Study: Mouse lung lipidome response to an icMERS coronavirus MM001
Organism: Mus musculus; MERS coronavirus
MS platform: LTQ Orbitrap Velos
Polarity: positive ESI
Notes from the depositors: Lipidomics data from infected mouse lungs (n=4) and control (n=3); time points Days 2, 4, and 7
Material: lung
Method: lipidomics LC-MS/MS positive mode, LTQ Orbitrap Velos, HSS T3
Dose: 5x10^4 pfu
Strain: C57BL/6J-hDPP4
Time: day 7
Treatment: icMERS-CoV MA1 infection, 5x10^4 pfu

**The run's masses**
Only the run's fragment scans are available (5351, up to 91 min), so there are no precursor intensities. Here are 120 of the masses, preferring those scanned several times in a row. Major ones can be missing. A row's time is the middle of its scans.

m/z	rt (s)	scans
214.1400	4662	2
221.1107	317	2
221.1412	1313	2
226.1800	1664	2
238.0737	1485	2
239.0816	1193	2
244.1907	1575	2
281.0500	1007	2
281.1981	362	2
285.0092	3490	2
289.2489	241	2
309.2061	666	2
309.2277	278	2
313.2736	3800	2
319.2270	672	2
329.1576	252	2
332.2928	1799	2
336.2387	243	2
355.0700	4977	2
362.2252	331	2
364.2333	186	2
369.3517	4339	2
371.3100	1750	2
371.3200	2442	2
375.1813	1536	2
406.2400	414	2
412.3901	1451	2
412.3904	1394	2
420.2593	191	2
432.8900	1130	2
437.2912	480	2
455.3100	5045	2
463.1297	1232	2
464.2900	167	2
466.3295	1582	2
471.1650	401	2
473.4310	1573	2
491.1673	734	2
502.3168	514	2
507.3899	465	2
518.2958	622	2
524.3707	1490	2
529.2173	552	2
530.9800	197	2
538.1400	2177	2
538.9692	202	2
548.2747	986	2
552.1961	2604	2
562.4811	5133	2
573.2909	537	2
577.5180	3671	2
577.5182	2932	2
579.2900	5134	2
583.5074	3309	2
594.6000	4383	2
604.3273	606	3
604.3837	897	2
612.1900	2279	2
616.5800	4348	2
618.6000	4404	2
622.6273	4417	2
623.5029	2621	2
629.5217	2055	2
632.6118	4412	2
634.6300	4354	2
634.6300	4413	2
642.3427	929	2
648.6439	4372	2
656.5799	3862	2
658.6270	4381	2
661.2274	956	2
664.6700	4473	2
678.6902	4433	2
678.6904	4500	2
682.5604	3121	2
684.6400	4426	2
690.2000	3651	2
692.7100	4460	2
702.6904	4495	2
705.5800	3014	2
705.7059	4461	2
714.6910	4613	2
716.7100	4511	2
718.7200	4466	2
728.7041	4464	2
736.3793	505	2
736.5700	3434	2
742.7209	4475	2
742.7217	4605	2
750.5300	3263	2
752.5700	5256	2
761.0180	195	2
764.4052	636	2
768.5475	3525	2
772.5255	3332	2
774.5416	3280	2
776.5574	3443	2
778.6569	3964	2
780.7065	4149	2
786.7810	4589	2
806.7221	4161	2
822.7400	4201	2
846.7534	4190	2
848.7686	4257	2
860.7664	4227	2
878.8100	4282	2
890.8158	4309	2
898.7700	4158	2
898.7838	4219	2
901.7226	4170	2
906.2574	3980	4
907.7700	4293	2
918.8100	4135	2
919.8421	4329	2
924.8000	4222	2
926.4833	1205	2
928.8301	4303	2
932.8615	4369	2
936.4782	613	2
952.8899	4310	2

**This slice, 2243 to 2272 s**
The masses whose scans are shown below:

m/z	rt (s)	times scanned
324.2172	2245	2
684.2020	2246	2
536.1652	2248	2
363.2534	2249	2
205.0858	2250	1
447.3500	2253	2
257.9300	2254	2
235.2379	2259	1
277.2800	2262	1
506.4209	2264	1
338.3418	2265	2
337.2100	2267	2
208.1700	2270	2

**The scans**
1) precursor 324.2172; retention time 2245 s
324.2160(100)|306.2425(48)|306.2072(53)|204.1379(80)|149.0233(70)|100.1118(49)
Ion C18H30NO4+, likely [M+H]+ of C18H29NO4; structure open. Class: Benzene and substituted derivatives.
Peaks: m/z 324.2160 C18H30NO4+ (precursor) | m/z 306.2072 C18H28NO3+ (loss of H2O) | m/z 204.1379 C13H18NO+ (loss of C5H12O3) | m/z 149.0233 C8H5O3+ | m/z 100.1118 C6H14N+

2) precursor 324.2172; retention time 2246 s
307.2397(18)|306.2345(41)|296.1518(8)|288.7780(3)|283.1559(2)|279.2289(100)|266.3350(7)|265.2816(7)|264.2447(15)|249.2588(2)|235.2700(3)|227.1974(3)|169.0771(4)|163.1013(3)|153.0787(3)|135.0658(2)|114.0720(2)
Tentative composition C18H30NO4+. This scan alone may not settle the call.

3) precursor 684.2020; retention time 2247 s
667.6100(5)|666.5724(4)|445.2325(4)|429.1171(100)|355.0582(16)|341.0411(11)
Reads as siloxane background ion. This scan alone may not settle the call.

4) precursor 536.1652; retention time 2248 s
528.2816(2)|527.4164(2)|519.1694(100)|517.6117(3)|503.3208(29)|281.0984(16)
Reads as siloxane background ion. This scan alone may not settle the call.

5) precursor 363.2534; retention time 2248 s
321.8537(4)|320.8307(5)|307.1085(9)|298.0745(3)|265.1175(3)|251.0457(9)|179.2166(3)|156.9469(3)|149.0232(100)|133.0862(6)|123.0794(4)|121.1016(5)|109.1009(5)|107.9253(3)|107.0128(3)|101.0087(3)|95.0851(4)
Ion C22H35O4+, likely [M+H]+ of C22H34O4; structure open. Class: Benzene and substituted derivatives.
Possible structures for C22H34O4 [M+H]+ (probability): Diheptyl phthalate, CCCCCCCOC(=O)c1ccccc1C(=O)OCCCCCCC (9%) | 2-tetradecoxycarbonylbenzoic acid, CCCCCCCCCCCCCCOC(=O)c1ccccc1C(=O)O (5%) | Diisoheptyl phthalate, CC(C)CCCCOC(=O)c1ccccc1C(=O)OCCCCC(C)C (4%) | none of these (82%)
Peaks: m/z 149.0232 C8H5O3+ | m/z 123.0794 C8H11O+ | m/z 121.1016 C9H13+ | m/z 109.1009 C8H13+ | m/z 95.0851 C7H11+

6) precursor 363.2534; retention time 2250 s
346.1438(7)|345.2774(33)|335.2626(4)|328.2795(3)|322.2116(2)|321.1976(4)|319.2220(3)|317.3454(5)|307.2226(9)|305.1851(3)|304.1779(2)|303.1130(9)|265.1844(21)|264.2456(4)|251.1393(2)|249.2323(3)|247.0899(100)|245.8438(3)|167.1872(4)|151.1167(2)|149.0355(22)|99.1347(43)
Ion formula C22H35O4+; adduct and structure open. This scan alone may not settle the call. Some main peaks are unassigned, so the spectrum may be mixed.

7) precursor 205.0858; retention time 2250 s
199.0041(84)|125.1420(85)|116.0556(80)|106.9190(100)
Tentative composition C12H13O3+.

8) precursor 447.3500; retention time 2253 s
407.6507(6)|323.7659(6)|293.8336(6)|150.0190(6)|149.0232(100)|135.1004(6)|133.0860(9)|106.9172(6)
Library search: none. Tentative formulas, best first: C25H51O4S+ 0.08.

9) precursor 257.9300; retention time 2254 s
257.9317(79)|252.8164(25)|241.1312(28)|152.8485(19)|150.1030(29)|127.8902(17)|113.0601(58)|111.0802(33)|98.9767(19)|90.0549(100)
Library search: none. No formula scored well.

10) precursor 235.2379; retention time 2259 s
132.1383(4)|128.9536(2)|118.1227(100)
Ion formula C12H31N2O2+; adduct and structure open.
Peaks: m/z 132.1383 C7H18NO+ (loss of C5H13NO) | m/z 118.1227 C6H16NO+ (loss of C6H15NO)

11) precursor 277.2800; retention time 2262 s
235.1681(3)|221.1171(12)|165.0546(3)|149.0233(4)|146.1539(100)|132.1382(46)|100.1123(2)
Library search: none. No formula scored well.

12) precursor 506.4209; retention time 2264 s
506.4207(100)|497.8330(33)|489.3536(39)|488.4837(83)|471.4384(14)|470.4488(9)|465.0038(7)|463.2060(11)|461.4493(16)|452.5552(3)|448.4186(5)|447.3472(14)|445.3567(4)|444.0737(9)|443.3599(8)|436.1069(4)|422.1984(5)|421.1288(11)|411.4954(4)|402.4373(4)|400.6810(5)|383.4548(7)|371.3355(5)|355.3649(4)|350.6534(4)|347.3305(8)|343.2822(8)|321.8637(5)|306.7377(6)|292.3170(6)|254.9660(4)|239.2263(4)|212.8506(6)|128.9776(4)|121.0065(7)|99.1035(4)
Tentative composition C31H56NO4+. This scan alone may not settle the call. Some main peaks are unassigned, so the spectrum may be mixed.

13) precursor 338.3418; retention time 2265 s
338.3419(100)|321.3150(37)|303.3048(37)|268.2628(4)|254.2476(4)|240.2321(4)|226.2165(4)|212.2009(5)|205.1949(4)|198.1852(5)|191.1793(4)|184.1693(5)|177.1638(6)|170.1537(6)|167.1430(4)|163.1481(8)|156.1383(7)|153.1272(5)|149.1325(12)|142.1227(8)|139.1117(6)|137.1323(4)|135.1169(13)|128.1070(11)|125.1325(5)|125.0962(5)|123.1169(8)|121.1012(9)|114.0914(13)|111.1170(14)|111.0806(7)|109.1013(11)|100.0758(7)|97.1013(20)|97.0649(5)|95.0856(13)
Ion C22H44NO+, likely [M+H]+ of C22H43NO; structure open. Class: Fatty Acyls.
Peaks: m/z 338.3419 C22H44NO+ (precursor) | m/z 321.3150 C22H41O+ (loss of NH3) | m/z 303.3048 C22H39+ (loss of H2O + NH3) | m/z 268.2628 C17H34NO+ (loss of C5H10) | m/z 254.2476 C16H32NO+ (loss of C6H12) | m/z 240.2321 C15H30NO+ (loss of C7H14) | m/z 226.2165 C14H28NO+ (loss of C8H16) | m/z 212.2009 C13H26NO+ (loss of C9H18) | m/z 198.1852 C12H24NO+ (loss of C10H20) | m/z 184.1693 C11H22NO+ (loss of C11H22) | m/z 177.1638 C13H21+ | m/z 170.1537 C10H20NO+ (loss of C12H24) | m/z 167.1430 C11H19O+ (loss of C11H25N) | m/z 163.1481 C12H19+ | m/z 156.1383 C9H18NO+ (loss of C13H26) | m/z 153.1272 C10H17O+ (loss of C12H27N) | m/z 149.1325 C11H17+ | m/z 142.1227 C8H16NO+ (loss of C14H28) | m/z 139.1117 C9H15O+ (loss of C13H29N) | m/z 137.1323 C10H17+ | m/z 135.1169 C10H15+ | m/z 128.1070 C7H14NO+ | m/z 125.1325 C9H17+ | m/z 125.0962 C8H13O+ | m/z 123.1169 C9H15+ | m/z 121.1012 C9H13+ | m/z 114.0914 C6H12NO+ | m/z 111.1170 C8H15+ | m/z 111.0806 C7H11O+ | m/z 109.1013 C8H13+ | m/z 100.0758 C5H10NO+ | m/z 97.1013 C7H13+ | m/z 97.0649 C6H9O+ | m/z 95.0856 C7H11+

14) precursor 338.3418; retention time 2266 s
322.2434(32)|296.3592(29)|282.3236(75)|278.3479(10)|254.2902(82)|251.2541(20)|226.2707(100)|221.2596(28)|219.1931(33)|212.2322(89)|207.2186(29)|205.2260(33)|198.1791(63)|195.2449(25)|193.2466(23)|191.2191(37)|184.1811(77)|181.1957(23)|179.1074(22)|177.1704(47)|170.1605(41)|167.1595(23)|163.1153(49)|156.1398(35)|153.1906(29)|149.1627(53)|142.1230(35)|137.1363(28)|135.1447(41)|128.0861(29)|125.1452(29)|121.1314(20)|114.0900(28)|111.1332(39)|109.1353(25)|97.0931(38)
Tentative composition C22H44NO+. Some main peaks are unassigned, so the spectrum may be mixed.

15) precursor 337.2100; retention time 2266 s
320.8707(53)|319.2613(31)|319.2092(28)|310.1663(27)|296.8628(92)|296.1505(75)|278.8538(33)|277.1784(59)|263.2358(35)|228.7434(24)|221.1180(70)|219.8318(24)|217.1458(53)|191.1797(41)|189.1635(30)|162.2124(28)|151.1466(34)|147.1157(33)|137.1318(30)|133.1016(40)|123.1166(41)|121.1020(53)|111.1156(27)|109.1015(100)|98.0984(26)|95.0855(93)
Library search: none. No formula scored well. Fragments with one fitting formula: 137.1318 C10H17+, 133.1016 C10H13+, 123.1166 C9H15+, 121.1020 C9H13+, 109.1015 C8H13+, 95.0855 C7H11+.

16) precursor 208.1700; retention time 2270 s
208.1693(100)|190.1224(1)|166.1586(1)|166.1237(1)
Tentative composition C13H22NO+.
Peaks: m/z 208.1693 C13H22NO+ (precursor) | m/z 166.1586 C11H20N+ (loss of C2H2O) | m/z 166.1237 C10H16NO+ (loss of C3H6)

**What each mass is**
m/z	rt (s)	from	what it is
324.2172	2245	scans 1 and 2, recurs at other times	probably C18H29NO4 [M+H]+ (perhaps background, or a peak's tail)
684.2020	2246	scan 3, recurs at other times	probably a siloxane background ion (perhaps background, or a peak's tail)
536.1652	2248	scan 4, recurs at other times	probably a siloxane background ion (perhaps background, or a peak's tail)
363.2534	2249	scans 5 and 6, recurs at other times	probably C22H34O4 [M+H]+ (perhaps background, or a peak's tail)
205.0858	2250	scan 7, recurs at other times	tentatively C12H13O3+ (perhaps background, or a peak's tail)
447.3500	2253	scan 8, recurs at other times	not assigned (perhaps background, or a peak's tail)
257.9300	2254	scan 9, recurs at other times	not assigned (perhaps background, or a peak's tail)
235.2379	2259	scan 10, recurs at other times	C12H31N2O2+ (perhaps background, or a peak's tail)
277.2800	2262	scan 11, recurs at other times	not assigned (perhaps background, or a peak's tail)
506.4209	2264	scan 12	tentatively C31H56NO4+ (the spectrum may be mixed)
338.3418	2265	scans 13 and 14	probably C22H43NO [M+H]+
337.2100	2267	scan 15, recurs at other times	not assigned (perhaps background, or a peak's tail)
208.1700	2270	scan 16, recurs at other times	tentatively C13H22NO+ (perhaps background, or a peak's tail)